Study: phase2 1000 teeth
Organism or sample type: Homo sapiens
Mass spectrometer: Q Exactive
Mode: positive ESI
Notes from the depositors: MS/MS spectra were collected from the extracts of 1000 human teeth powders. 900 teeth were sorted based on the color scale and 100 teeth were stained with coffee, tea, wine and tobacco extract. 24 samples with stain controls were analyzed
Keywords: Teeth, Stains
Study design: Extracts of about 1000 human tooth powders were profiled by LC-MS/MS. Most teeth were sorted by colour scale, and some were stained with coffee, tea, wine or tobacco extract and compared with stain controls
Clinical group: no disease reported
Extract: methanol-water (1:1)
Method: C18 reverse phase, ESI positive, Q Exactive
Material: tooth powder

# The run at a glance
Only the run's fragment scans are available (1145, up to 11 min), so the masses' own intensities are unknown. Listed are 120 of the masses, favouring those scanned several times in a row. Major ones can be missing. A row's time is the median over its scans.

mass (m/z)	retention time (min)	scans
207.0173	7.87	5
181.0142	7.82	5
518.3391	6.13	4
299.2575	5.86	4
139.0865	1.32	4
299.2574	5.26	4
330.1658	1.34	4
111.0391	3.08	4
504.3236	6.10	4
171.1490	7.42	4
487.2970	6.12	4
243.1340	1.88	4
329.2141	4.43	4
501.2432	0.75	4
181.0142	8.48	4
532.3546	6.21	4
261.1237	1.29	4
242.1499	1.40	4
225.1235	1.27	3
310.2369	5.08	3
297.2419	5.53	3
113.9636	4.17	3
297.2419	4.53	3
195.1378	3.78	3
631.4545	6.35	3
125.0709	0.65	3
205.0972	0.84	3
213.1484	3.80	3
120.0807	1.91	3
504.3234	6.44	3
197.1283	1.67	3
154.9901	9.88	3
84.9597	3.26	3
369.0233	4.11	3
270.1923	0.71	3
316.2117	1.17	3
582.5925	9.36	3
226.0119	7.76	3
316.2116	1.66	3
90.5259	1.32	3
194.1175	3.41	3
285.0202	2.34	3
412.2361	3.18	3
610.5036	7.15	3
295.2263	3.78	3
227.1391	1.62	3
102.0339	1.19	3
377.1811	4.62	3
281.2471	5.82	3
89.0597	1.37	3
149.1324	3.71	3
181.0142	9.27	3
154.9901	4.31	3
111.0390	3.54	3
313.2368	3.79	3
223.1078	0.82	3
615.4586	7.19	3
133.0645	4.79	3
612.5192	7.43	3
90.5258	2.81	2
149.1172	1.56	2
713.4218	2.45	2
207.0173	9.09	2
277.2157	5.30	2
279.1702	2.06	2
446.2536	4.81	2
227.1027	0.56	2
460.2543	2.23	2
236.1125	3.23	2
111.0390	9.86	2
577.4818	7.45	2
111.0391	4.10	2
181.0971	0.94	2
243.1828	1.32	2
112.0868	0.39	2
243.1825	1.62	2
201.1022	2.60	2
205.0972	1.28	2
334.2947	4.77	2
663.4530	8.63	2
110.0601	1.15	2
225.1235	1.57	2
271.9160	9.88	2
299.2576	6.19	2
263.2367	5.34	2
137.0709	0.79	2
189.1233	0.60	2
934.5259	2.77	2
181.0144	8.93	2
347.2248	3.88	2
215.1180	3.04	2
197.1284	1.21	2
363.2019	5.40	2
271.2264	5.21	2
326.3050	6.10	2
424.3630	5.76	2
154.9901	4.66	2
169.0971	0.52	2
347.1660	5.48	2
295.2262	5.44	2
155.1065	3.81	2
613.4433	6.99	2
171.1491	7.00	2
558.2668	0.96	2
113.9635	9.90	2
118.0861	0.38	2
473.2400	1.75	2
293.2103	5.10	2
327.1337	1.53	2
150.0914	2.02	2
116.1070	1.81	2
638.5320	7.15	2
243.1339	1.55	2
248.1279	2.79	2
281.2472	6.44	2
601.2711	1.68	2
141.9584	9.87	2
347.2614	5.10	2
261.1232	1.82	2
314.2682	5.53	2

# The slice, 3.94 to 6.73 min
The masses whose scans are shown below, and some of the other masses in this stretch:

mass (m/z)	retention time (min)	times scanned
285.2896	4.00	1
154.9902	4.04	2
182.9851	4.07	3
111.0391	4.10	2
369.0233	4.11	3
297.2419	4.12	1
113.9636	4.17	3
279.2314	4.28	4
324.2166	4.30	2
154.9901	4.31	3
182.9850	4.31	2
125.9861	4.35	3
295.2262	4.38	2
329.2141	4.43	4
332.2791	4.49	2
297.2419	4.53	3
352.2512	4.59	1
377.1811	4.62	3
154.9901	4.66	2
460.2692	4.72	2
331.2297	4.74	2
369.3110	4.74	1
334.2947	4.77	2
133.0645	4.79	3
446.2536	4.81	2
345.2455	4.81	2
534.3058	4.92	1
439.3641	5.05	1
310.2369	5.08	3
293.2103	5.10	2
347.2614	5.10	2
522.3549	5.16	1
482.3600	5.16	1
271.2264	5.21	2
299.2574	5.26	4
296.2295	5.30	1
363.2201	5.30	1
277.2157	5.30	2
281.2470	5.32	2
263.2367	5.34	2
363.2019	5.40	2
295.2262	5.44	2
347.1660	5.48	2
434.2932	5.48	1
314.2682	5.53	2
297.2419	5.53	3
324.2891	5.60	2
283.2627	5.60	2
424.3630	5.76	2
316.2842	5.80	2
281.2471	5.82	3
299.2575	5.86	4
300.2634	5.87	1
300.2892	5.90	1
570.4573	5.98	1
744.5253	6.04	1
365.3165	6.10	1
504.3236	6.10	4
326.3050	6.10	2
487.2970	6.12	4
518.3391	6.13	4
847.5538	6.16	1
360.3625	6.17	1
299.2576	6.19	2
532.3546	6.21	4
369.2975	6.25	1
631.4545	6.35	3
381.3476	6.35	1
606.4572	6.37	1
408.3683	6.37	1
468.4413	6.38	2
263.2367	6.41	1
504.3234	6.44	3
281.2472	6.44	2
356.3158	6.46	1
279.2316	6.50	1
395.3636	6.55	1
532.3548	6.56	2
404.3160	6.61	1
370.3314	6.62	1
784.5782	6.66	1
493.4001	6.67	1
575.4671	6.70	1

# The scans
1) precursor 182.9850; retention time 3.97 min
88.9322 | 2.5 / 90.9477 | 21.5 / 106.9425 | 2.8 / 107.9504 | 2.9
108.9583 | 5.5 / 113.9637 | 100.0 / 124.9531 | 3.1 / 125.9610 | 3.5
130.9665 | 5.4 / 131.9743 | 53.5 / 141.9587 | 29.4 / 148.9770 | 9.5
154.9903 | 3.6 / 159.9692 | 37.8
Reads as inorganic or metal-containing ion. Confidence 0.80.

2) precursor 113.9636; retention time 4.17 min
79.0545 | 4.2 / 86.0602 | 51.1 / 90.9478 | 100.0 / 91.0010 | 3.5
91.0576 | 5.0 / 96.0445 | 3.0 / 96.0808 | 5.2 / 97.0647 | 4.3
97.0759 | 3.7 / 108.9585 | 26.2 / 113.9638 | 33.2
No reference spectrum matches. Formula: undetermined.

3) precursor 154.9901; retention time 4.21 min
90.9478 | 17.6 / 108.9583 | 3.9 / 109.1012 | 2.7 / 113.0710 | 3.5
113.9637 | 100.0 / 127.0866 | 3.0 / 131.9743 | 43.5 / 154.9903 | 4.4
Reads as inorganic or metal-containing ion. Confidence 0.80.

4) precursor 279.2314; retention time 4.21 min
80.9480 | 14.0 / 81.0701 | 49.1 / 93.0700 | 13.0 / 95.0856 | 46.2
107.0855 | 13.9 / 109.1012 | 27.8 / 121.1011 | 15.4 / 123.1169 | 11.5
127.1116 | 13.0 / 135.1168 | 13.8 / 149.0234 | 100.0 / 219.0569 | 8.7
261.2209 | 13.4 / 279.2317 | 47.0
The ion is C18H31O2+. Confidence 1.00.
Peaks: 81.0701 C6H9+ (C12H22O2 lost) | 93.0700 C7H9+ (C11H22O2 lost) | 95.0856 C7H11+ (C11H20O2 lost) | 107.0855 C8H11+ (C10H20O2 lost) | 109.1012 C8H13+ (C10H18O2 lost) | 121.1011 C9H13+ (C9H18O2 lost) | 123.1169 C9H15+ (C9H16O2 lost) | 127.1116 C8H15O+ (C10H16O lost) | 135.1168 C10H15+ (C8H16O2 lost) | 261.2209 C18H29O+ (H2O lost) | 279.2317 C18H31O2+ precursor

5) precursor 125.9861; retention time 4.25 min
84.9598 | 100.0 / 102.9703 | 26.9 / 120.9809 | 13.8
Likely calcium adduct ion: CaC3H4NO2+. Confidence 0.65.

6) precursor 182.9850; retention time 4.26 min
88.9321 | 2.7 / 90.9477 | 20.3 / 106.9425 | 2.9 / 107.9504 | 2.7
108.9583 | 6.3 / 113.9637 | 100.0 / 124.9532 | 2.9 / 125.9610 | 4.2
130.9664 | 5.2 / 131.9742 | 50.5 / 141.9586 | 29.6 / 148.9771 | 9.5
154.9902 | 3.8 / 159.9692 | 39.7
Likely iron adduct ion: FeC5H7N2O2+. Confidence 0.91.

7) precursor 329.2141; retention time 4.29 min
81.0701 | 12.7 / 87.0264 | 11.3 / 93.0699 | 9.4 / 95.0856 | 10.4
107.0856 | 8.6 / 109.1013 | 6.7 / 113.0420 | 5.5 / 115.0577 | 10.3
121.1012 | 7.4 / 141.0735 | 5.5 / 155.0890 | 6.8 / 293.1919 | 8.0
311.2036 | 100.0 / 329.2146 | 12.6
Best ion formula, uncertain: C18H33O3S+. Confidence 0.76.
Peaks: 81.0701 C6H9+ | 87.0264 C4H7S+ | 93.0699 C7H9+ | 95.0856 C7H11+ | 107.0856 C8H11+ | 109.1013 C8H13+ | 113.0420 C6H9S+ | 115.0577 C6H11S+ | 121.1012 C9H13+ | 141.0735 C8H13S+ (C10H20O3 lost) | 155.0890 C9H15S+ (C9H18O3 lost) | 311.2036 C18H31O2S+ (H2O lost) | 329.2146 C18H33O3S+ precursor

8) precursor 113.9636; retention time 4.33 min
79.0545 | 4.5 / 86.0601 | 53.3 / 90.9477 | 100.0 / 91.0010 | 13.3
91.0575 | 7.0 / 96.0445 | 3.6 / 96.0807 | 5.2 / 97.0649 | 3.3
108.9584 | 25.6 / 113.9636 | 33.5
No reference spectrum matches. Formula: undetermined.

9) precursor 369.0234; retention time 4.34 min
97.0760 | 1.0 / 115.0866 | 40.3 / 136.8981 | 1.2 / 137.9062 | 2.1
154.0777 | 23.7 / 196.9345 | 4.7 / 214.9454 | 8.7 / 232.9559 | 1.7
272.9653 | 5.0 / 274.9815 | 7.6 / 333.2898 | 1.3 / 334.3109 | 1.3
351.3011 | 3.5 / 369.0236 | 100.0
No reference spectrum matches. Tentative formulas, best first: C14H14ClN4O2S2+, score 0.14. Low-mass fragments fit 115.0866 C5H11N2O+.

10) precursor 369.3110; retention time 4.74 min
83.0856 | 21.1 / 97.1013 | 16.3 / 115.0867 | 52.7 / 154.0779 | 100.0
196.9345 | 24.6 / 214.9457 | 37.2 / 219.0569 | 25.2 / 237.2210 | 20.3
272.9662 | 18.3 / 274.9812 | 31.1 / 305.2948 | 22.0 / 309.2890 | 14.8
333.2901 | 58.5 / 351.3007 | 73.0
Probably FA 16:1 amide of ornithine, C21H40N2O3, as [M+H]+. Confidence 0.79.
Peaks: 83.0856 C6H11+ | 97.1013 C7H13+ | 115.0867 C5H11N2O+ | 154.0779 C12H10+• | 237.2210 C16H29O+ (C5H12N2O2 lost) | 305.2948 C20H37N2+ (CH2O2 + H2O lost) | 309.2890 C19H37N2O+ (C2H4O2 lost) | 333.2901 C21H37N2O+ (2 H2O lost) | 351.3007 C21H39N2O2+ (H2O lost)

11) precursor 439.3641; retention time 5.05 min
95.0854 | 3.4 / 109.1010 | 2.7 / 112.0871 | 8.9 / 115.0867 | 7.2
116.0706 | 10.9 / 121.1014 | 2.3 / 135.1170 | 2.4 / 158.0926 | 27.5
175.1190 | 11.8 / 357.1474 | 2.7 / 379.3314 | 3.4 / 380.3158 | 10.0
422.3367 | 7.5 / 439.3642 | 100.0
A weak lead: FA 18:1 amide of arginine, C24H46N4O3, [M+H]+. Confidence 0.51.
Peaks: 95.0854 C7H11+ | 109.1010 C8H13+ | 112.0871 C5H10N3+ | 115.0867 C5H11N2O+ | 116.0706 C5H10NO2+ | 121.1014 C9H13+ | 135.1170 C10H15+ | 158.0926 C6H12N3O2+ | 175.1190 C6H15N4O2+ | 379.3314 C23H43N2O2+ (CH4N2O lost) | 380.3158 C23H42NO3+ (CH5N3 lost) | 422.3367 C24H44N3O3+ (NH3 lost) | 439.3642 C24H47N4O3+ precursor

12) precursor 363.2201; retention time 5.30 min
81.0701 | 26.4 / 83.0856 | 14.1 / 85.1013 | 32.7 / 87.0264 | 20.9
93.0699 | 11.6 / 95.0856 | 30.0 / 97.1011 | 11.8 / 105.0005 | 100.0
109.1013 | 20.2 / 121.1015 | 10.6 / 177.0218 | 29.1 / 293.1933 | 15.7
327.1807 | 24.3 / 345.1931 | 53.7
Likely formula C18H34O5S ([M+H]+, ion C18H35O5S+). A better scan would help confirm this. Confidence 0.86.
Peaks: 81.0701 C6H9+ | 83.0856 C6H11+ | 85.1013 C6H13+ | 87.0264 C4H7S+ | 93.0699 C7H9+ | 95.0856 C7H11+ | 97.1011 C7H13+ | 105.0005 C3H5O2S+ | 109.1013 C8H13+ | 121.1015 C9H13+ | 177.0218 C6H9O4S+ (C12H26O lost)

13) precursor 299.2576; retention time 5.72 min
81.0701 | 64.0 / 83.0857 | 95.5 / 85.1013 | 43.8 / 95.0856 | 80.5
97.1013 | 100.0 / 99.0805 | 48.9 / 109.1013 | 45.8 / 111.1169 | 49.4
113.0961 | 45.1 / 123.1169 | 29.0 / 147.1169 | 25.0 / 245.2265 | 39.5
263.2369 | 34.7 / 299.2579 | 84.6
The ion is C18H35O3+. Confidence 1.00.
Peaks: 81.0701 C6H9+ | 83.0857 C6H11+ | 85.1013 C6H13+ | 95.0856 C7H11+ | 97.1013 C7H13+ | 99.0805 C6H11O+ | 109.1013 C8H13+ (C10H22O3 lost) | 111.1169 C8H15+ (C10H20O3 lost) | 113.0961 C7H13O+ (C11H22O2 lost) | 123.1169 C9H15+ (C9H20O3 lost) | 147.1169 C11H15+ | 245.2265 C18H29+ (3 H2O lost) | 263.2369 C18H31O+ (2 H2O lost) | 299.2579 C18H35O3+ precursor

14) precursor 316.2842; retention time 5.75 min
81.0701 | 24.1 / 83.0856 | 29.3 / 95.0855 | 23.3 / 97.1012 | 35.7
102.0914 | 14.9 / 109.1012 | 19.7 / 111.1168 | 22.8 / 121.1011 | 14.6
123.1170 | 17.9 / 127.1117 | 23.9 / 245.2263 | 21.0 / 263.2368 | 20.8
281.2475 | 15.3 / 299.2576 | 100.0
Likely formula C18H34O3 ([M+NH4]+, ion C18H38NO3+). Confidence 0.97. Class: Fatty Acyls.
Peaks: 81.0701 C6H9+ | 83.0856 C6H11+ | 95.0855 C7H11+ | 97.1012 C7H13+ | 109.1012 C8H13+ | 111.1168 C8H15+ | 121.1011 C9H13+ | 123.1170 C9H15+ | 127.1117 C8H15O+ (C10H23NO2 lost) | 245.2263 C18H29+ | 263.2368 C18H31O+ (2 H2O + NH3 lost) | 281.2475 C18H33O2+ (H2O + NH3 lost) | 299.2576 C18H35O3+ (NH3 lost)
Candidates for C18H34O3 [M+NH4]+, with the chance of each: 0.29 FA 18:1+1O, CCCCCCCCC1OC1CCCCCCCC(=O)O | 0.25 10-Oxooctadecanoic acid, CCCCCCCCC(=O)CCCCCCCCC(=O)O | 0.04 9-Oxooctadecanoic acid, CCCCCCCCCC(=O)CCCCCCCC(=O)O | 0.42 something else

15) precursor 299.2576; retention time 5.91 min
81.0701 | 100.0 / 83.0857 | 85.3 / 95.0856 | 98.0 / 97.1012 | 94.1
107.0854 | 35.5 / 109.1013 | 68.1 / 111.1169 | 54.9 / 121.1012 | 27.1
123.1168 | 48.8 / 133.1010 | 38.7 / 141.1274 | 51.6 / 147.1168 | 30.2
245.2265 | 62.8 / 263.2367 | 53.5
Appears at about the same time as scan 14, and together they fit one molecule, C18H34O3, as [M+NH4]+ there and [M+H]+ here. The ion is then C18H35O3+.
Peaks: 81.0701 C6H9+ | 83.0857 C6H11+ | 95.0856 C7H11+ | 97.1012 C7H13+ | 107.0854 C8H11+ | 109.1013 C8H13+ (C10H22O3 lost) | 111.1169 C8H15+ (C10H20O3 lost) | 121.1012 C9H13+ | 123.1168 C9H15+ (C9H20O3 lost) | 133.1010 C10H13+ | 141.1274 C9H17O+ (C9H18O2 lost) | 147.1168 C11H15+ | 245.2265 C18H29+ (3 H2O lost) | 263.2367 C18H31O+ (2 H2O lost)

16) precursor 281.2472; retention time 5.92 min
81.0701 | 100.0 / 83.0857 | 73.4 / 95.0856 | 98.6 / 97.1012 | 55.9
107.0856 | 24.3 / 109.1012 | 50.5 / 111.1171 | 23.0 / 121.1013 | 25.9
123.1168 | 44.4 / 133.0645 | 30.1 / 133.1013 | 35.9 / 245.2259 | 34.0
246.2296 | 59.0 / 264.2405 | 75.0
Elutes with scan 14, and the two masses fit one molecule, C18H34O3, as [M+NH4]+ there and [M+H-H2O]+ here. So this ion is probably C18H33O2+.
Peaks: 81.0701 C6H9+ | 83.0857 C6H11+ (C12H22O2 lost) | 95.0856 C7H11+ (C11H22O2 lost) | 97.1012 C7H13+ (C11H20O2 lost) | 107.0856 C8H11+ (C10H22O2 lost) | 109.1012 C8H13+ (C10H20O2 lost) | 111.1171 C8H15+ (C10H18O2 lost) | 121.1013 C9H13+ (C9H20O2 lost) | 123.1168 C9H15+ (C9H18O2 lost) | 133.1013 C10H13+ | 245.2259 C18H29+ (2 H2O lost)

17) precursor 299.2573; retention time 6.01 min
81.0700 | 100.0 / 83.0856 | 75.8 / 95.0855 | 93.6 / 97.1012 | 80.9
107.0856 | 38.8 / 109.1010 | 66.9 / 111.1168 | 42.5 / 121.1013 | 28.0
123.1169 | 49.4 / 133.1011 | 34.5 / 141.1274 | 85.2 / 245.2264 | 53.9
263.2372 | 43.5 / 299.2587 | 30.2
This mass peaks at the same time as that of scan 14, and together they fit one molecule, C18H34O3, as [M+NH4]+ there and [M+H]+ here. The ion is then C18H35O3+.
Peaks: 81.0700 C6H9+ | 83.0856 C6H11+ | 95.0855 C7H11+ | 97.1012 C7H13+ | 107.0856 C8H11+ | 109.1010 C8H13+ (C10H22O3 lost) | 111.1168 C8H15+ (C10H20O3 lost) | 121.1013 C9H13+ | 123.1169 C9H15+ (C9H20O3 lost) | 133.1011 C10H13+ | 141.1274 C9H17O+ (C9H18O2 lost) | 245.2264 C18H29+ (3 H2O lost) | 263.2372 C18H31O+ (2 H2O lost) | 299.2587 C18H35O3+ precursor

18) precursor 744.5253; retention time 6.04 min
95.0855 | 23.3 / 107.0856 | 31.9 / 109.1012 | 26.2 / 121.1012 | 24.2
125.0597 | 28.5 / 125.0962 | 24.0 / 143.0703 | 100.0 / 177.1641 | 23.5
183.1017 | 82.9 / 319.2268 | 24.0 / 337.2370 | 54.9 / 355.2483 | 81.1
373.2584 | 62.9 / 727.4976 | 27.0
Likely formula C40H70O11 ([M+NH4]+, ion C40H74NO11+). Confidence 0.97.
Peaks: 95.0855 C7H11+ | 107.0856 C8H11+ | 109.1012 C8H13+ | 121.1012 C9H13+ | 125.0597 C7H9O2+ | 125.0962 C8H13O+ | 143.0703 C7H11O3+ | 177.1641 C13H21+ | 183.1017 C10H15O3+ | 319.2268 C20H31O3+ | 337.2370 C20H33O4+ | 355.2483 C20H35O5+ | 373.2584 C20H37O6+ | 727.4976 C40H71O11+ (NH3 lost)

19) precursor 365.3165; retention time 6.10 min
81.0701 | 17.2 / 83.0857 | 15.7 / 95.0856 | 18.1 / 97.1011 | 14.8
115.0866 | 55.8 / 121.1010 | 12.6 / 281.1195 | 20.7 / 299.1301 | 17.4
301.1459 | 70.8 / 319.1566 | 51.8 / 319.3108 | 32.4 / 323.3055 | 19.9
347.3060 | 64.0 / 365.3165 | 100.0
Best ion formula, uncertain: C25H42Na+. This ion alone may not settle the call.

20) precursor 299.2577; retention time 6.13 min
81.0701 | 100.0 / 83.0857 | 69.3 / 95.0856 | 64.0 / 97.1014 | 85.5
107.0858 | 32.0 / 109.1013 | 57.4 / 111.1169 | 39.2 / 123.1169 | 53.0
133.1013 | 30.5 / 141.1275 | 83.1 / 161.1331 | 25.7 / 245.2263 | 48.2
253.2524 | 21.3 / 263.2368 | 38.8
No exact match. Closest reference: FA 18:2 ([M+H]+ 281.2475), shifted by +18.0106 (+H2O). That gives C18H35O3+. Reads as water added: a hydrated form, or a less dehydrated ion of the same compound. The scaffold is a hypothesis.
Peaks: 81.0701 C6H9+ | 83.0857 C6H11+ | 95.0856 C7H11+ | 97.1014 C7H13+ | 107.0858 C8H11+ | 109.1013 C8H13+ (C10H22O3 lost) | 111.1169 C8H15+ (C10H20O3 lost) | 123.1169 C9H15+ (C9H20O3 lost) | 133.1013 C10H13+ | 141.1275 C9H17O+ (C9H18O2 lost) | 161.1331 C12H17+ | 245.2263 C18H29+ (3 H2O lost) | 263.2368 C18H31O+ (2 H2O lost)

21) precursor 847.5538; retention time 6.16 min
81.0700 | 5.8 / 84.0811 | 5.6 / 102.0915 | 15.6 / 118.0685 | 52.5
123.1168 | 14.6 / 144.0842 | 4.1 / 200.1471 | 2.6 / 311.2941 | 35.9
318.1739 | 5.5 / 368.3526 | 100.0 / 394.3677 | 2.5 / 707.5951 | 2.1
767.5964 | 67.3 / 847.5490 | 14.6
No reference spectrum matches. Formula: undetermined. Precursor loses SO3 to 767.5964. Low-mass fragments fit 123.1168 C9H15+, 102.0915 C5H12NO+, 84.0811 C5H10N+, 81.0700 C6H9+.

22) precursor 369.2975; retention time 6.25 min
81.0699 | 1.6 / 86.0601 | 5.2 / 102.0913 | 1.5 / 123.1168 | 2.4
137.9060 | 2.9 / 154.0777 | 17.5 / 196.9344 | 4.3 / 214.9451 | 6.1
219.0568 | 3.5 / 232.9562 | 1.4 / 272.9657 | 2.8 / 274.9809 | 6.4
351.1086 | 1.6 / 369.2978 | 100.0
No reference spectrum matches. Formula: undetermined. Low-mass fragments fit 123.1168 C9H15+, 102.0913 C5H12NO+, 86.0601 C4H8NO+, 81.0699 C6H9+.

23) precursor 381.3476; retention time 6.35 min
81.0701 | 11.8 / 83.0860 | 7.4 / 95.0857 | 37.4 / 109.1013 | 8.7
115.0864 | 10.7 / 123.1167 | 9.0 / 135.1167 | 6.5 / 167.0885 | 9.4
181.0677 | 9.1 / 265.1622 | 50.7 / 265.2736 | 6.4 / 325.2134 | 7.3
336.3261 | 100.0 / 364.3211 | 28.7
The ion is C23H45N2O2+. Confidence 0.98.
Peaks: 81.0701 C6H9+ | 83.0860 C6H11+ | 95.0857 C7H11+ | 109.1013 C8H13+ | 115.0864 C5H11N2O+ | 123.1167 C9H15+ | 135.1167 C10H15+ | 336.3261 C22H42NO+ (CH3NO lost) | 364.3211 C23H42NO2+ (NH3 lost)
Candidates for C23H44N2O2 [M+H]+, with the chance of each: 0.10 N-[(2S)-1-amino-3-methyl-1-oxobutan-2-yl]octadec-9-enamide, CCCCCCCCC=CCCCCCCCC(=O)NC(C(N)=O)C(C)C | 0.90 something else

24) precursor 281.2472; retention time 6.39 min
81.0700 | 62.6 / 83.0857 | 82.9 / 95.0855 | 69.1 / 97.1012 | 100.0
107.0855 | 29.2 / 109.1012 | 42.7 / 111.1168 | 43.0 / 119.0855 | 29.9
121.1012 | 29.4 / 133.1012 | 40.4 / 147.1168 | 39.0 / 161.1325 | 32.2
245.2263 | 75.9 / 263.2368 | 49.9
Likely formula C18H32O2 ([M+H]+, ion C18H33O2+). Confidence 0.82.
Peaks: 81.0700 C6H9+ | 83.0857 C6H11+ (C12H22O2 lost) | 95.0855 C7H11+ (C11H22O2 lost) | 97.1012 C7H13+ (C11H20O2 lost) | 107.0855 C8H11+ (C10H22O2 lost) | 109.1012 C8H13+ (C10H20O2 lost) | 111.1168 C8H15+ (C10H18O2 lost) | 119.0855 C9H11+ | 121.1012 C9H13+ (C9H20O2 lost) | 133.1012 C10H13+ | 147.1168 C11H15+ | 245.2263 C18H29+ (2 H2O lost) | 263.2368 C18H31O+ (H2O lost)

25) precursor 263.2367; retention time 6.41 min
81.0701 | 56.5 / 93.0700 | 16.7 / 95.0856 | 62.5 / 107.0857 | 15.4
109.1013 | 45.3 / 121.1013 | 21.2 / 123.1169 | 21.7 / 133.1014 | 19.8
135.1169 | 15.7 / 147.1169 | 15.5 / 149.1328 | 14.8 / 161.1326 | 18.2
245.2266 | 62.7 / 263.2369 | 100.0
Appears at about the same time as scan 24, and the two masses fit one molecule, C18H32O2, as [M+H]+ there and [M+H-H2O]+ here. That would make the ion C18H31O+.
Peaks: 81.0701 C6H9+ (C12H22O lost) | 93.0700 C7H9+ (C11H22O lost) | 95.0856 C7H11+ (C11H20O lost) | 107.0857 C8H11+ (C10H20O lost) | 109.1013 C8H13+ (C10H18O lost) | 121.1013 C9H13+ (C9H18O lost) | 123.1169 C9H15+ (C9H16O lost) | 133.1014 C10H13+ (C8H18O lost) | 135.1169 C10H15+ (C8H16O lost) | 147.1169 C11H15+ (C7H16O lost) | 149.1328 C11H17+ (C7H14O lost) | 161.1326 C12H17+ (C6H14O lost) | 245.2266 C18H29+ (H2O lost) | 263.2369 C18H31O+ precursor

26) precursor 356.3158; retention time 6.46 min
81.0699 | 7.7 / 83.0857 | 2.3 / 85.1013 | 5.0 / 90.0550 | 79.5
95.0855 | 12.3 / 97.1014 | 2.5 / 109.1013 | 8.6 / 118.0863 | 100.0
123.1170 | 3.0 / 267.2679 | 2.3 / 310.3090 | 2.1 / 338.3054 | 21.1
[M+H]+ of C21H41NO3; a weak lead is 3-(octadecanoylamino)propanoic acid, CCCCCCCCCCCCCCCCCC(=O)NCCC(=O)O or something close to it. Confidence 0.50.
Peaks: 81.0699 C6H9+ | 85.1013 C6H13+ | 90.0550 C3H8NO2+ | 95.0855 C7H11+ | 109.1013 C8H13+ | 118.0863 C5H12NO2+ | 338.3054 C21H40NO2+ (H2O lost)
Candidates for C21H41NO3 [M+H]+, with the chance of each: 0.35 3-(octadecanoylamino)propanoic acid, CCCCCCCCCCCCCCCCCC(=O)NCCC(=O)O | 0.07 N-Stearoyl alanine, CCCCCCCCCCCCCCCCCC(=O)NC(C)C(=O)O | 0.58 something else

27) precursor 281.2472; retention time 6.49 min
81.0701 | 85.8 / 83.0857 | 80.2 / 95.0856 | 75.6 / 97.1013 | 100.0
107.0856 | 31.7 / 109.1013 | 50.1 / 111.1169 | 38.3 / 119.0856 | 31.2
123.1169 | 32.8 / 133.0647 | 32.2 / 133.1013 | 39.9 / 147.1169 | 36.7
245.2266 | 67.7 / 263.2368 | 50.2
The ion is C18H33O2+. Confidence 1.00.
Peaks: 81.0701 C6H9+ | 83.0857 C6H11+ (C12H22O2 lost) | 95.0856 C7H11+ (C11H22O2 lost) | 97.1013 C7H13+ (C11H20O2 lost) | 107.0856 C8H11+ (C10H22O2 lost) | 109.1013 C8H13+ (C10H20O2 lost) | 111.1169 C8H15+ (C10H18O2 lost) | 119.0856 C9H11+ | 123.1169 C9H15+ (C9H18O2 lost) | 133.1013 C10H13+ | 147.1169 C11H15+ | 245.2266 C18H29+ (2 H2O lost) | 263.2368 C18H31O+ (H2O lost)

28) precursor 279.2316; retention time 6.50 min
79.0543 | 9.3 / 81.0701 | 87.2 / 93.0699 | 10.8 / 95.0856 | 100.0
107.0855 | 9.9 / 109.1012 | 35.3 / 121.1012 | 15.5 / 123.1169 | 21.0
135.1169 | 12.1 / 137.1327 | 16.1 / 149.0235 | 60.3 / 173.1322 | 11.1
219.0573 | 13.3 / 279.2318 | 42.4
The ion is C18H31O2+. Confidence 1.00.
Peaks: 79.0543 C6H7+ | 81.0701 C6H9+ (C12H22O2 lost) | 93.0699 C7H9+ (C11H22O2 lost) | 95.0856 C7H11+ (C11H20O2 lost) | 107.0855 C8H11+ (C10H20O2 lost) | 109.1012 C8H13+ (C10H18O2 lost) | 121.1012 C9H13+ (C9H18O2 lost) | 123.1169 C9H15+ (C9H16O2 lost) | 135.1169 C10H15+ (C8H16O2 lost) | 137.1327 C10H17+ (C8H14O2 lost) | 279.2318 C18H31O2+ precursor

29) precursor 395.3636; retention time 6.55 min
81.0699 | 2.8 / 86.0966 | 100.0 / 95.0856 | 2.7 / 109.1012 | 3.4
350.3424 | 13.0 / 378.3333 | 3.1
The ion is C24H47N2O2+. Confidence 0.94. Class: Carboxylic acids and derivatives.
Peaks: 86.0966 C5H12N+ | 350.3424 C23H44NO+ (CH3NO lost)

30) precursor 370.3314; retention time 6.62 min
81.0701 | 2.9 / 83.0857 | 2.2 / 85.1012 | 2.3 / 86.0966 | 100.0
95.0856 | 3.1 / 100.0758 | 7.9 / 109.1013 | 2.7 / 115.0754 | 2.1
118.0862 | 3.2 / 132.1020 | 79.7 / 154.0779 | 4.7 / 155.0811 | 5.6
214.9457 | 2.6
Likely formula C22H43NO3 ([M+H]+, ion C22H44NO3+). Confidence 0.99.
Peaks: 86.0966 C5H12N+ | 100.0758 C5H10NO+ | 132.1020 C6H14NO2+

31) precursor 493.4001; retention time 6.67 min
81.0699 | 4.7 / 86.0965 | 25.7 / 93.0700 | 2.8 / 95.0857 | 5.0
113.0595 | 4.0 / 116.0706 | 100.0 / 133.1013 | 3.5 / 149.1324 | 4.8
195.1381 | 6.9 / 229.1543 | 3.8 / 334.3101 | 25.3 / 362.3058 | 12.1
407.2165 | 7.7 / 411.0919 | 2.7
Likely formula C29H52N2O4 ([M+H]+, ion C29H53N2O4+). Confidence 0.92. Class: Carboxylic acids and derivatives.
Peaks: 81.0699 C6H9+ | 86.0965 C5H12N+ | 95.0857 C7H11+ | 116.0706 C5H10NO2+ | 149.1324 C11H17+ | 195.1381 C12H19O2+ | 334.3101 C22H40NO+ (C7H13NO3 lost) | 362.3058 C23H40NO2+ (C6H13NO2 lost)

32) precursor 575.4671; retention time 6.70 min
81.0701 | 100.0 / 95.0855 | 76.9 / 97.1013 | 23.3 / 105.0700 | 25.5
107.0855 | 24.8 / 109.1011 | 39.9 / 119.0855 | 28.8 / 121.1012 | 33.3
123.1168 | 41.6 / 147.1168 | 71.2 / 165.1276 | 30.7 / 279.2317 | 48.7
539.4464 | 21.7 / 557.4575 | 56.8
Best ion formula, uncertain: C36H63O5+. Confidence 0.78.
Peaks: 81.0701 C6H9+ | 95.0855 C7H11+ | 97.1013 C7H13+ | 105.0700 C8H9+ | 107.0855 C8H11+ | 109.1011 C8H13+ | 119.0855 C9H11+ | 121.1012 C9H13+ | 123.1168 C9H15+ | 147.1168 C11H15+ | 165.1276 C11H17O+ | 279.2317 C18H31O2+ | 539.4464 C36H59O3+ (2 H2O lost) | 557.4575 C36H61O4+ (H2O lost)

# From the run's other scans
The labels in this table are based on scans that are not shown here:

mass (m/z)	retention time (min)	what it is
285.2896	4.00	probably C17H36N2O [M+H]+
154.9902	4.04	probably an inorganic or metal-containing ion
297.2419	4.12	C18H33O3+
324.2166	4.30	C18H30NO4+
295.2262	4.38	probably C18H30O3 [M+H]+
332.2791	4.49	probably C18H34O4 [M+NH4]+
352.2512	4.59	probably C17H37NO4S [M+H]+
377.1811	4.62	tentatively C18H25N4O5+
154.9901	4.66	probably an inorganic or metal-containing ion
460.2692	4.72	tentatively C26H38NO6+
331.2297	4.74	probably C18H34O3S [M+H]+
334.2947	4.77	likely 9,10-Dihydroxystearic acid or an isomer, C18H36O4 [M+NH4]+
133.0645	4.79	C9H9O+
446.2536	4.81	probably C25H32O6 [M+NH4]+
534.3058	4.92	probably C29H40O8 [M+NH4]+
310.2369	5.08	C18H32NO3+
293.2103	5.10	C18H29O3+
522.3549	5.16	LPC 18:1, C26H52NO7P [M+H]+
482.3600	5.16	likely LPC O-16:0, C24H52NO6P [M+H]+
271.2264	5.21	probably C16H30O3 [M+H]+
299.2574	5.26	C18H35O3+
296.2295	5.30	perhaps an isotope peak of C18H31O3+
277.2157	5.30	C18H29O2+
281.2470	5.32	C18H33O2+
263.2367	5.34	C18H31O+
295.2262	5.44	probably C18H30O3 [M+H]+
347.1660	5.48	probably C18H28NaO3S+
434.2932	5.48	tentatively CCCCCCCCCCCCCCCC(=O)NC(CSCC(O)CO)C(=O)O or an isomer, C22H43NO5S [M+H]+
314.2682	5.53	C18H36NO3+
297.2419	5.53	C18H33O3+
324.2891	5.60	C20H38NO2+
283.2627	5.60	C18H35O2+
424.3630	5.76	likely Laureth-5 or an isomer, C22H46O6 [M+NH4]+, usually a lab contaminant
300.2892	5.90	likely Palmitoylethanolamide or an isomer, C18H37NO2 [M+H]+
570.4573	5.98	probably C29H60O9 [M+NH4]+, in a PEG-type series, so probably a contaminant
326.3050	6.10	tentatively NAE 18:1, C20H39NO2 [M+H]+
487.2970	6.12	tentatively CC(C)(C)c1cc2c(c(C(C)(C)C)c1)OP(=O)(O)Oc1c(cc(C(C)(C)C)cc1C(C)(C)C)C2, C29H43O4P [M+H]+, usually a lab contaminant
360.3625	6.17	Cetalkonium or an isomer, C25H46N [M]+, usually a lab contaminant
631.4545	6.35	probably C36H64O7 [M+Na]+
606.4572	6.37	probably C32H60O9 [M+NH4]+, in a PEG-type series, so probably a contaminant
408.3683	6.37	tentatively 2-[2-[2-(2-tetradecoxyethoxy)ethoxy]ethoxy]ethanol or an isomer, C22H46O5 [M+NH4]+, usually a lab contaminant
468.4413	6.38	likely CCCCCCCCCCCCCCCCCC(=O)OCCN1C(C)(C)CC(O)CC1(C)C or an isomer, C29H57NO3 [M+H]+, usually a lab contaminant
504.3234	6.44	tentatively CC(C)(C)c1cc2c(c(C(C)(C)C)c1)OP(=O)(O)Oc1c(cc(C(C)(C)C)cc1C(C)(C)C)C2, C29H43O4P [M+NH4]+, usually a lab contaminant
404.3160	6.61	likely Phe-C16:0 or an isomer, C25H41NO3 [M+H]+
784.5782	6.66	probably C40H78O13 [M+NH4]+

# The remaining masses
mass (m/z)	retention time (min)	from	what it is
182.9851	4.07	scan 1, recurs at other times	probably an inorganic or metal-containing ion (perhaps background, or a peak's tail)
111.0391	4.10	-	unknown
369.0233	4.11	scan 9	unknown
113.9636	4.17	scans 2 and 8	unknown
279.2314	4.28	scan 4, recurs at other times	C18H31O2+ (perhaps background, or a peak's tail)
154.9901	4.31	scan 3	probably an inorganic or metal-containing ion
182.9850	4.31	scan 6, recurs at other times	probably an iron adduct ion (perhaps background, or a peak's tail)
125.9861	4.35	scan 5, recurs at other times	probably a calcium adduct ion (perhaps background, or a peak's tail)
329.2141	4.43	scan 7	tentatively C18H33O3S+
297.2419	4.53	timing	probably [M+H-H2O]+ of the molecule that gives 332.2791 (C18H34O4)
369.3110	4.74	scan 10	likely FA 16:1 amide of ornithine, C21H40N2O3 [M+H]+
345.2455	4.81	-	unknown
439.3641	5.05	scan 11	tentatively FA 18:1 amide of arginine, C24H46N4O3 [M+H]+
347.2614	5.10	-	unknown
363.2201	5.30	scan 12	probably C18H34O5S [M+H]+
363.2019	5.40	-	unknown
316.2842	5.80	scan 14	probably C18H34O3 [M+NH4]+
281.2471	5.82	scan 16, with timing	probably [M+H-H2O]+ of the molecule that gives 316.2842 (C18H34O3)
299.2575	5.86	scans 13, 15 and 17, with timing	probably [M+H]+ of the molecule that gives 316.2842 (C18H34O3)
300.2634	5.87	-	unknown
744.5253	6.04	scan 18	probably C40H70O11 [M+NH4]+
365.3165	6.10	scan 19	tentatively C25H42Na+
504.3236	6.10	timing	probably [M+NH4]+ of the molecule that gives 487.2970 (C29H43O4P), usually a lab contaminant
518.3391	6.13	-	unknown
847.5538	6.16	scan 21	unknown
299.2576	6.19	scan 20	C18H35O3+
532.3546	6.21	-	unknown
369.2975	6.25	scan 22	unknown
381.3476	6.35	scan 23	C23H45N2O2+
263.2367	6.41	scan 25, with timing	probably [M+H-H2O]+ of the molecule that gives 281.2472 (C18H32O2)
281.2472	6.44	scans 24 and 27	probably C18H32O2 [M+H]+
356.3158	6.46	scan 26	tentatively 3-(octadecanoylamino)propanoic acid or an isomer, C21H41NO3 [M+H]+
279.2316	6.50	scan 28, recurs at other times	C18H31O2+ (perhaps background, or a peak's tail)
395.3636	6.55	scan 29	C24H47N2O2+
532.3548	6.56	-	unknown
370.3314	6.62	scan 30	probably C22H43NO3 [M+H]+
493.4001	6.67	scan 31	probably C29H52N2O4 [M+H]+
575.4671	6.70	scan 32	tentatively C36H63O5+

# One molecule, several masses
- At 4.49 min, 2 masses probably come from one molecule, C18H34O4: 332.2791 [M+NH4]+ and 297.2419 [M+H-H2O]+.
- At 5.80 min, 3 masses probably come from one molecule, C18H34O3: 316.2842 [M+NH4]+, 299.2575 [M+H]+ and 281.2471 [M+H-H2O]+.
- At 6.12 min, 2 masses probably come from one molecule, tentatively CC(C)(C)c1cc2c(c(C(C)(C)C)c1)OP(=O)(O)Oc1c(cc(C(C)(C)C)cc1C(C)(C)C)C2 (C29H43O4P), usually a lab contaminant: 487.2970 [M+H]+ and 504.3236 [M+NH4]+.
- At 6.44 min, 2 masses probably come from one molecule, C18H32O2: 281.2472 [M+H]+ and 263.2367 [M+H-H2O]+.